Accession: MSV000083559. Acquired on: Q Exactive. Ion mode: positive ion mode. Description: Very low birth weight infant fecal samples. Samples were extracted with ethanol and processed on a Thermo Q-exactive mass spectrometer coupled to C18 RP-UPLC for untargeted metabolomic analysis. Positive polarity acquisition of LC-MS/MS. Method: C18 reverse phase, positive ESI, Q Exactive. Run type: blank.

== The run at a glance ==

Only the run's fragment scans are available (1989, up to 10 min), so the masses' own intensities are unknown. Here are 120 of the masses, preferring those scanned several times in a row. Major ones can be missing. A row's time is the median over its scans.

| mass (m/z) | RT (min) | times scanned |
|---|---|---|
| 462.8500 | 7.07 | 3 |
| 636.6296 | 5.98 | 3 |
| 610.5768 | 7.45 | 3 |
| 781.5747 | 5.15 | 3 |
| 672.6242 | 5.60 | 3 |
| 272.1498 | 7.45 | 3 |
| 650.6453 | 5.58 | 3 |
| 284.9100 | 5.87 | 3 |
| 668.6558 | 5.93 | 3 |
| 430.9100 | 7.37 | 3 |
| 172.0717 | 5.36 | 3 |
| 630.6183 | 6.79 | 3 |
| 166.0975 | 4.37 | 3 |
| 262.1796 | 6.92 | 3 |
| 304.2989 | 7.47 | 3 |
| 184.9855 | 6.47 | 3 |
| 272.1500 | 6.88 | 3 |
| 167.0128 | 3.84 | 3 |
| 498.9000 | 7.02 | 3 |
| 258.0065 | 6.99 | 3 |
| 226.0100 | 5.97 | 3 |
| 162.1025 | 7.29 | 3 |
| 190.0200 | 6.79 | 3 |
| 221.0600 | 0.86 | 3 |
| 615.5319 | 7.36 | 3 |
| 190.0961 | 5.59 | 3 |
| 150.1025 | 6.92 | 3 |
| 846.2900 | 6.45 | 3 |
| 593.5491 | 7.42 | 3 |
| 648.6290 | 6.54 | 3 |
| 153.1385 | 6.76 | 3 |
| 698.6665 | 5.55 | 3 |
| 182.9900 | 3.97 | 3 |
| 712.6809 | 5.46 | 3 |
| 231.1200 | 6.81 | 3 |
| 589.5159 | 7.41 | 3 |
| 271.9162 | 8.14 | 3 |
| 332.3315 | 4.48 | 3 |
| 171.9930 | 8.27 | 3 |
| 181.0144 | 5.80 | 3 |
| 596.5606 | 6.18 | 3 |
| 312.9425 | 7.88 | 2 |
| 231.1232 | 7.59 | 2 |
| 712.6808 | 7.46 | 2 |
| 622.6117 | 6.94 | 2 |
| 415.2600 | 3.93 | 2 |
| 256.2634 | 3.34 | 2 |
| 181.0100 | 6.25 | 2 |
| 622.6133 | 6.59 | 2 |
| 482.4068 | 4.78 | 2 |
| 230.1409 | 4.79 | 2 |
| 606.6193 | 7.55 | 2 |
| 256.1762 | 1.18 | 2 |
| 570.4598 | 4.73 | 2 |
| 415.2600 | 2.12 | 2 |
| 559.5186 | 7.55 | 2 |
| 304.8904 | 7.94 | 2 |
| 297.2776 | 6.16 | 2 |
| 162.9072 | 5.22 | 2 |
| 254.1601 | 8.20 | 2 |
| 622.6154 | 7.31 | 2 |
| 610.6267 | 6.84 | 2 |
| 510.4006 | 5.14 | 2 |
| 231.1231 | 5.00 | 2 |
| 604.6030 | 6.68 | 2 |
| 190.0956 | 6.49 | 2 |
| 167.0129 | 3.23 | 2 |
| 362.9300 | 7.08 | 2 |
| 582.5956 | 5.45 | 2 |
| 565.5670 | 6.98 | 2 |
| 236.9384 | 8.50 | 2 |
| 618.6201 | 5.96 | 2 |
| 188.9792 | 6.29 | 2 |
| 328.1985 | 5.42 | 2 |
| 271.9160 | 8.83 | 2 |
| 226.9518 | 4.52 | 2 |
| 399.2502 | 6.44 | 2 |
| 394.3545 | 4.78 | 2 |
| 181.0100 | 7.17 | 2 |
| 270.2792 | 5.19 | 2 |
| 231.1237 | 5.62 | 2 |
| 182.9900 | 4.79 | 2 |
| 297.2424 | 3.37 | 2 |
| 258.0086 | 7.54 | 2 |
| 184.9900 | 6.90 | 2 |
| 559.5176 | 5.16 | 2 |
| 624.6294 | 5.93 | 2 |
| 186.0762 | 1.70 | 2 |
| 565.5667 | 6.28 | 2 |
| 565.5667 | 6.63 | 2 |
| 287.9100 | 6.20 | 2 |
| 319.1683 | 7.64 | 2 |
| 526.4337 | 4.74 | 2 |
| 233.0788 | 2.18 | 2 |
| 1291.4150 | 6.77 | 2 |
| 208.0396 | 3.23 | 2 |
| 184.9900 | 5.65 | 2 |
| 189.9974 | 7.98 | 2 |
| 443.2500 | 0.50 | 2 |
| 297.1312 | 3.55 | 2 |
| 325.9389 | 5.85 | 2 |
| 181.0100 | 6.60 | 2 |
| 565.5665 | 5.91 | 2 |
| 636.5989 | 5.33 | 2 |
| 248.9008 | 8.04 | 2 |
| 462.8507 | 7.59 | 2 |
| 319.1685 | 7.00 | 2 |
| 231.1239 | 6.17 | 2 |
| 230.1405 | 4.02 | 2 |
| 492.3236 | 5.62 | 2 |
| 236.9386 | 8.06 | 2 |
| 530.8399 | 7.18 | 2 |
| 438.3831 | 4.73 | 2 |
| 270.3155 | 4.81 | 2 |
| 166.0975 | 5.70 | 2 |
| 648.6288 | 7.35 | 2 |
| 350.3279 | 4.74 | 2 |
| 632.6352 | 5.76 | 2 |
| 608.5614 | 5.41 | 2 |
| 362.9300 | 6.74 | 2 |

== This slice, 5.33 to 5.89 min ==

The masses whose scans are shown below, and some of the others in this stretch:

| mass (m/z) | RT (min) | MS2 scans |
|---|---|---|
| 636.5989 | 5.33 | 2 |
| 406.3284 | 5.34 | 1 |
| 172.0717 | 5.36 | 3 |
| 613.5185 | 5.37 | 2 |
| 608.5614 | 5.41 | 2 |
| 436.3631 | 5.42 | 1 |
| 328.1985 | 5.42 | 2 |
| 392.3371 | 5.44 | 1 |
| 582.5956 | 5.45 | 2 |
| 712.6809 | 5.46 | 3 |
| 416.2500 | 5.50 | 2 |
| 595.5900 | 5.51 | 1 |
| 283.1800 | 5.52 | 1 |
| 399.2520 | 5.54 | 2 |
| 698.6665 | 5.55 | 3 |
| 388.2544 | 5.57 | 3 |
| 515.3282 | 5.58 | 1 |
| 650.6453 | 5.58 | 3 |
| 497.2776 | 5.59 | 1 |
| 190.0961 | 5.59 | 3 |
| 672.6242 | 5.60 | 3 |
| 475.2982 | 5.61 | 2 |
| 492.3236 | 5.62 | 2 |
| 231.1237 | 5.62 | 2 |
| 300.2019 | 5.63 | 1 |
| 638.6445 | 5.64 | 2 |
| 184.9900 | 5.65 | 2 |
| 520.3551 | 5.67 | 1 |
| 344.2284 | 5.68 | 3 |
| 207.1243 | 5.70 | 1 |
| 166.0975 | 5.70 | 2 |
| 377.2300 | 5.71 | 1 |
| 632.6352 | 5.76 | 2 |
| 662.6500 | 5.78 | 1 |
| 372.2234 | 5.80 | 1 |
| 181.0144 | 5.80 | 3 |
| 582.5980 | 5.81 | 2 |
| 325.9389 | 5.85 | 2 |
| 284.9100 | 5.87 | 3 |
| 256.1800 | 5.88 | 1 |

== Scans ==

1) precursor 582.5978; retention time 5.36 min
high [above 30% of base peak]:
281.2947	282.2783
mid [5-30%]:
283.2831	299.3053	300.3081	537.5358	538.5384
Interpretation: [M+NH4]+ of C36H72N2O2; a weak lead is N-[2-(hexadecanoylamino)ethyl]octadecanamide, CCCCCCCCCCCCCCCCCC(=O)NCCNC(=O)CCCCCCCCCCCCCCC or something close to it. Estimated probability 0.50.
Assigned peaks:
537.5358 C34H69N2O2+ (loss of C2H7N)
299.3053 C18H39N2O+
282.2783 C18H36NO+
281.2947 C18H37N2+

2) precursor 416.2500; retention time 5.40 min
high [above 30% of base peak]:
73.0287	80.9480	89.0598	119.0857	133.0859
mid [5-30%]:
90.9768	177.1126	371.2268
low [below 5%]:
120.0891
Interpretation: C17H38NO10+; most likely C17H34O10 as [M+NH4]+. No structure assigned. Estimated probability 0.87.
Assigned peaks:
371.2268 C16H35O9+ (loss of CH3NO)
177.1126 C8H17O4+
133.0859 C6H13O3+
119.0857 C9H11+
89.0598 C4H9O2+
73.0287 C3H5O2+
Chance of each structure for C17H34O10 [M+NH4]+:
O=COCCOCCOCCOCCOCCOCCOCCOCCO (in silico) 0.22
other 0.78

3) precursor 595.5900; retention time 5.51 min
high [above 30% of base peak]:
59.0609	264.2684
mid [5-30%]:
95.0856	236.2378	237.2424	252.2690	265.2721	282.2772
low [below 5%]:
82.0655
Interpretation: Fragments with one fitting formula: 95.0856 C7H11+, 59.0609 C2H7N2+. Candidate ion formulas, none certain: C41H75N2+, score 0.09. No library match.

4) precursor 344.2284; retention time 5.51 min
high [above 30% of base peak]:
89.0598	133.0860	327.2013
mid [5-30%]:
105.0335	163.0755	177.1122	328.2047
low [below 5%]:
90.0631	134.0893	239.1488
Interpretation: Best structure, with high confidence: heptaethylene glycol, OCCOCCOCCOCCOCCOCCOCCO (C14H30O8, [M+NH4]+). Estimated probability 0.94. Class: Organooxygen compounds.
Assigned peaks:
327.2013 C14H31O8+ (loss of NH3)
239.1488 C10H23O6+ (*OCCOCCOCCOCCOCCO)
177.1122 C8H17O4+ (*CCOCCOCCOCCO)
163.0755 C10H11O2+
133.0860 C6H13O3+ (*CCOCCOCCO)
105.0335 C7H5O+
89.0598 C4H9O2+ (*CCOCCO)
Chance of each structure for C14H30O8 [M+NH4]+:
heptaethylene glycol, OCCOCCOCCOCCOCCOCCOCCO 0.94
other 0.06

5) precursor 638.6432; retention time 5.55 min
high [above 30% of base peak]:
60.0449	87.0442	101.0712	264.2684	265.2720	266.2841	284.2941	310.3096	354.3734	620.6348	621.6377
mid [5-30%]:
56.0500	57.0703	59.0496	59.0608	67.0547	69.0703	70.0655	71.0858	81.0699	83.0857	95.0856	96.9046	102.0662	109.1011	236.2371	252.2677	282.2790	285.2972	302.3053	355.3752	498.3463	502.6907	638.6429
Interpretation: C41H84NO3+; most likely C41H83NO3 as [M+H]+. No structure assigned. Estimated probability 0.97. Class: Sphingolipids.
Assigned peaks:
638.6429 C41H84NO3+ (precursor)
620.6348 C41H82NO2+ (loss of H2O)
354.3734 C23H48NO+
310.3096 C20H40NO+
302.3053 C18H40NO2+
284.2941 C18H38NO+
282.2790 C18H36NO+
266.2841 C18H36N+
264.2684 C18H34N+
252.2677 C17H34N+
236.2371 C16H30N+
109.1011 C8H13+
95.0856 C7H11+
87.0442 C4H7O2+
83.0857 C6H11+
81.0699 C6H9+
71.0858 C5H11+
70.0655 C4H8N+
69.0703 C5H9+
67.0547 C5H7+
60.0449 C2H6NO+
59.0496 C3H7O+
57.0703 C4H9+
56.0500 C3H6N+

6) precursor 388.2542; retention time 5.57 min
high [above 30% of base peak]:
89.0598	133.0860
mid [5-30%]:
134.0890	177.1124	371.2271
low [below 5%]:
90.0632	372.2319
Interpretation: Best structure, with high confidence: Octaethylene glycol, OCCOCCOCCOCCOCCOCCOCCOCCO (C16H34O9, [M+NH4]+). Estimated probability 0.90. Class: Organooxygen compounds.
Assigned peaks:
371.2271 C16H35O9+ (loss of NH3)
177.1124 C8H17O4+ (*CCOCCOCCOCCO)
133.0860 C6H13O3+ (*CCOCCOCCO)
89.0598 C4H9O2+ (*CCOCCO)
Chance of each structure for C16H34O9 [M+NH4]+:
Octaethylene glycol, OCCOCCOCCOCCOCCOCCOCCOCCO 0.90
other 0.10

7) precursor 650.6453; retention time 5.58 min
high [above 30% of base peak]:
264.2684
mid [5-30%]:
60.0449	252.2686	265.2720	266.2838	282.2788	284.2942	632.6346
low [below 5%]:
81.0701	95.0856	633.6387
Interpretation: Cer 18:1;O2/24:0, C42H83NO3, [M+H]+; ceramide by its class-specific fragments.
Assigned peaks:
632.6346 C42H82NO2+ (loss of H2O)
284.2942 C18H38NO+
282.2788 C18H36NO+
266.2838 C18H36N+
264.2684 C18H34N+
252.2686 C17H34N+
95.0856 C7H11+
81.0701 C6H9+
60.0449 C2H6NO+

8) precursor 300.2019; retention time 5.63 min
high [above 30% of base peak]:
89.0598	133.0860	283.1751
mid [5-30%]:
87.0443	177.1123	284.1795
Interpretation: Best structure, with high confidence: Hexaethylene glycol, OCCOCCOCCOCCOCCOCCO (C12H26O7, [M+NH4]+). Estimated probability 0.94. Class: Organooxygen compounds.
Assigned peaks:
283.1751 C12H27O7+ (loss of NH3)
133.0860 C6H13O3+ (*CCOCCOCCO)
89.0598 C4H9O2+ (*CCOCCO)
87.0443 C4H7O2+
Chance of each structure for C12H26O7 [M+NH4]+:
Hexaethylene glycol, OCCOCCOCCOCCOCCOCCO 0.94
other 0.06

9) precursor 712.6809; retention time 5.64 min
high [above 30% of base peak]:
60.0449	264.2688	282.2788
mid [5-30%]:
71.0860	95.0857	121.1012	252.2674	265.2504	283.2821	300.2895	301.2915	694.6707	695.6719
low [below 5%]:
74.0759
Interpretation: C44H90NO5+; most likely C44H89NO5 as [M+H]+. No structure assigned. Estimated probability 0.97. Class: Sphingolipids.
Assigned peaks:
694.6707 C44H88NO4+ (loss of H2O)
300.2895 C18H38NO2+
282.2788 C18H36NO+
264.2688 C18H34N+
252.2674 C17H34N+
121.1012 C9H13+
95.0857 C7H11+
71.0860 C5H11+
60.0449 C2H6NO+

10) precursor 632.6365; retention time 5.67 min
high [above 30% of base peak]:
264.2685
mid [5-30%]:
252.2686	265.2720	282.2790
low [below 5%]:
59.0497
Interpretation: ceramide; Cer 18:1;O2/24:0; C42H83NO3; [M+H-H2O]+.
Assigned peaks:
282.2790 C18H36NO+
264.2685 C18H34N+
252.2686 C17H34N+
59.0497 C3H7O+

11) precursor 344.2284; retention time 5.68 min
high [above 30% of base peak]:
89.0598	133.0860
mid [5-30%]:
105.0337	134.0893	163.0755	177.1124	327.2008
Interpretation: Best structure, with high confidence: heptaethylene glycol, OCCOCCOCCOCCOCCOCCOCCO (C14H30O8, [M+NH4]+). Estimated probability 0.94. Class: Organooxygen compounds.
Assigned peaks:
327.2008 C14H31O8+ (loss of NH3)
177.1124 C8H17O4+ (*CCOCCOCCOCCO)
163.0755 C10H11O2+
133.0860 C6H13O3+ (*CCOCCOCCO)
105.0337 C7H5O+
89.0598 C4H9O2+ (*CCOCCO)
Chance of each structure for C14H30O8 [M+NH4]+:
heptaethylene glycol, OCCOCCOCCOCCOCCOCCOCCO 0.94
other 0.06

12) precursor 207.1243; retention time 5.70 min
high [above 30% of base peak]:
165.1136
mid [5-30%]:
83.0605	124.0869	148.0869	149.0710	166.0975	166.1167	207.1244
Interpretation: C10H15N4O+; most likely C10H14N4O as [M+H]+. No structure assigned. Estimated probability 0.80.
Assigned peaks:
207.1244 C10H15N4O+ (precursor)
166.0975 C8H12N3O+ (loss of C2H3N)
165.1136 C8H13N4+ (loss of C2H2O)
149.0710 C8H9N2O+ (loss of C2H6N2)
148.0869 C8H10N3+ (loss of C2H5NO)
124.0869 C6H10N3+ (loss of C4H5NO)
83.0605 C4H7N2+

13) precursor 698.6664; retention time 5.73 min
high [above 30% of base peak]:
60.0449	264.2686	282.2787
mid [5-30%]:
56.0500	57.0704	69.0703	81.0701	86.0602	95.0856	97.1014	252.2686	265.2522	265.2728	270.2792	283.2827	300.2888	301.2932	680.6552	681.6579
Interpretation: C43H88NO5+; most likely C43H87NO5 as [M+H]+. No structure assigned. Estimated probability 0.99. Class: Sphingolipids.
Assigned peaks:
680.6552 C43H86NO4+ (loss of H2O)
300.2888 C18H38NO2+
282.2787 C18H36NO+
270.2792 C17H36NO+
265.2522 C18H33O+
264.2686 C18H34N+
252.2686 C17H34N+
97.1014 C7H13+
95.0856 C7H11+
86.0602 C4H8NO+
81.0701 C6H9+
69.0703 C5H9+
60.0449 C2H6NO+
57.0704 C4H9+
56.0500 C3H6N+

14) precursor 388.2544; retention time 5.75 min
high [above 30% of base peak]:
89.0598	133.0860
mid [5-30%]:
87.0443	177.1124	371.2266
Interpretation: Best structure, with high confidence: Octaethylene glycol, OCCOCCOCCOCCOCCOCCOCCOCCO (C16H34O9, [M+NH4]+). Estimated probability 0.90. Class: Organooxygen compounds.
Assigned peaks:
371.2266 C16H35O9+ (loss of NH3)
177.1124 C8H17O4+ (*CCOCCOCCOCCO)
133.0860 C6H13O3+ (*CCOCCOCCO)
89.0598 C4H9O2+ (*CCOCCO)
87.0443 C4H7O2+
Chance of each structure for C16H34O9 [M+NH4]+:
Octaethylene glycol, OCCOCCOCCOCCOCCOCCOCCOCCO 0.90
other 0.10

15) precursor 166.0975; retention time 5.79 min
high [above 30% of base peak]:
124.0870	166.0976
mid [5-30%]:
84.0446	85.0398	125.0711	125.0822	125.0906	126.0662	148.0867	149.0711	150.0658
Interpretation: Ion formula C8H12N3O+; adduct and structure open. Estimated probability 1.00.
Assigned peaks:
166.0976 C8H12N3O+ (precursor)
150.0658 C7H8N3O+ (loss of CH4)
149.0711 C8H9N2O+ (loss of NH3)
148.0867 C8H10N3+ (loss of H2O)
126.0662 C5H8N3O+ (loss of C3H4)
125.0711 C6H9N2O+ (loss of C2H3N)
124.0870 C6H10N3+ (loss of C2H2O)
85.0398 C3H5N2O+ (loss of C5H7N)
84.0446 C4H6NO+ (loss of C4H6N2)

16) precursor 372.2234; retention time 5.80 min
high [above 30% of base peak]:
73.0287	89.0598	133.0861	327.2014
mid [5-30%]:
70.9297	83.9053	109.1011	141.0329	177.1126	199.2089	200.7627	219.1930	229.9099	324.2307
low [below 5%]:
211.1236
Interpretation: C15H34NO9+; most likely C15H30O9 as [M+NH4]+. No structure assigned. Estimated probability 0.97. Class: Carboxylic acids and derivatives.
Assigned peaks:
327.2014 C14H31O8+ (loss of CH3NO)
177.1126 C8H17O4+
133.0861 C6H13O3+
109.1011 C8H13+
89.0598 C4H9O2+
73.0287 C3H5O2+
Chance of each structure for C15H30O9 [M+NH4]+:
O=COCCOCCOCCOCCOCCOCCOCCO (in silico) 0.22
O=C(O)CCOCCOCCOCCOCCOCCOCCO 0.05
other 0.73

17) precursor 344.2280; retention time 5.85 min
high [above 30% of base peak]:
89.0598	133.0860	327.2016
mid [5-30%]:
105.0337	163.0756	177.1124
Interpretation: Best structure, with high confidence: heptaethylene glycol, OCCOCCOCCOCCOCCOCCOCCO (C14H30O8, [M+NH4]+). Estimated probability 0.94. Class: Organooxygen compounds.
Assigned peaks:
327.2016 C14H31O8+ (loss of NH3)
177.1124 C8H17O4+ (*CCOCCOCCOCCO)
163.0756 C10H11O2+
133.0860 C6H13O3+ (*CCOCCOCCO)
105.0337 C7H5O+
89.0598 C4H9O2+ (*CCOCCO)
Chance of each structure for C14H30O8 [M+NH4]+:
heptaethylene glycol, OCCOCCOCCOCCOCCOCCOCCO 0.94
other 0.06

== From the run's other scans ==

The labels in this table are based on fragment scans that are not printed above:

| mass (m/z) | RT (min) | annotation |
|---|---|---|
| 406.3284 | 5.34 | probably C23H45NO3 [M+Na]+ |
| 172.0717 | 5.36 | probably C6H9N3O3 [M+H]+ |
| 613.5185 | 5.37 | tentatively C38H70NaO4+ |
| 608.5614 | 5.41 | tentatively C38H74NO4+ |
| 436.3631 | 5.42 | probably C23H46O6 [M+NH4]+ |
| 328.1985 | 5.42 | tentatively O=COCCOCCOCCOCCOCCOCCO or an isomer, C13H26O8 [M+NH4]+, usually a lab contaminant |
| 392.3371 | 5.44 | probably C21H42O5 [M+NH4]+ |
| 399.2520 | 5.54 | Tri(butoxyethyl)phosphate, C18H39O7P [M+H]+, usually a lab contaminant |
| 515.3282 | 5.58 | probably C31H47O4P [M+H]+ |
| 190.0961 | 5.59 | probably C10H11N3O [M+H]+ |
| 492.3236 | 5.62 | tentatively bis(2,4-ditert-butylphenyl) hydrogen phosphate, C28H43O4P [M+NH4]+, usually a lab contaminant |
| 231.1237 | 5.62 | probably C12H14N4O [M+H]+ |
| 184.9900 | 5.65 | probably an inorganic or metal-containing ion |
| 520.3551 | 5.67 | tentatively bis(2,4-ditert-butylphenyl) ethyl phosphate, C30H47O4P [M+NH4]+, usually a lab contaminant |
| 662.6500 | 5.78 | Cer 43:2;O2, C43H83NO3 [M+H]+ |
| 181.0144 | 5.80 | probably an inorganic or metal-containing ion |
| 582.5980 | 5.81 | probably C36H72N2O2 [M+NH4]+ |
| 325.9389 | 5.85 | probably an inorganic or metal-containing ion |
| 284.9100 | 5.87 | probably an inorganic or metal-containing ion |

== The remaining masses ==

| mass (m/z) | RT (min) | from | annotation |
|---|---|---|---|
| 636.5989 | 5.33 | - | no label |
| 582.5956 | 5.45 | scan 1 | tentatively N-[2-(hexadecanoylamino)ethyl]octadecanamide or an isomer, C36H72N2O2 [M+NH4]+, usually a lab contaminant |
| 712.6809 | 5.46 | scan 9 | probably C44H89NO5 [M+H]+ |
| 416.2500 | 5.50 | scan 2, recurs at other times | probably C17H34O10 [M+NH4]+ (perhaps background, or a peak's tail) |
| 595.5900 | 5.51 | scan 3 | no label |
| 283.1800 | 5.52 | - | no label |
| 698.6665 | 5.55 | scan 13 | probably C43H87NO5 [M+H]+ |
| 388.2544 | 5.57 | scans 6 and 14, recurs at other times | Octaethylene glycol, C16H34O9 [M+NH4]+, usually a lab contaminant (perhaps background, or a peak's tail) |
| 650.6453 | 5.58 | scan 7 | Cer 18:1;O2/24:0, C42H83NO3 [M+H]+ |
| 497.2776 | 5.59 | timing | probably [M+Na]+ of the molecule that gives 492.3236 (C28H43O4P), usually a lab contaminant |
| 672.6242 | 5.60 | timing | probably [M+Na]+ of the molecule that gives 650.6453 (Cer 18:1;O2/24:0) |
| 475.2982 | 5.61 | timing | probably [M+H]+ of the molecule that gives 492.3236 (C28H43O4P), usually a lab contaminant |
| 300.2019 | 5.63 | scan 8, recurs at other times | Hexaethylene glycol, C12H26O7 [M+NH4]+, usually a lab contaminant (perhaps background, or a peak's tail) |
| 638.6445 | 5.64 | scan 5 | probably C41H83NO3 [M+H]+ |
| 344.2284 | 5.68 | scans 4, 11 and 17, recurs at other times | heptaethylene glycol, C14H30O8 [M+NH4]+, usually a lab contaminant (perhaps background, or a peak's tail) |
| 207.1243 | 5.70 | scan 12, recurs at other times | probably C10H14N4O [M+H]+ (perhaps background, or a peak's tail) |
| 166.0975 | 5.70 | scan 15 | C8H12N3O+ |
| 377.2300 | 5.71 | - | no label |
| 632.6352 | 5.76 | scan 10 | Cer 18:1;O2/24:0, C42H83NO3 [M+H-H2O]+ |
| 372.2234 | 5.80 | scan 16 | probably C15H30O9 [M+NH4]+ |
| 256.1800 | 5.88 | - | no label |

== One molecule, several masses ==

- At 5.58 min, 2 masses probably come from one molecule, Cer 18:1;O2/24:0 (C42H83NO3): 650.6453 [M+H]+ and 672.6242 [M+Na]+.
- At 5.62 min, 3 masses probably come from one molecule, tentatively bis(2,4-ditert-butylphenyl) hydrogen phosphate (C28H43O4P), usually a lab contaminant: 492.3236 [M+NH4]+, 475.2982 [M+H]+ and 497.2776 [M+Na]+.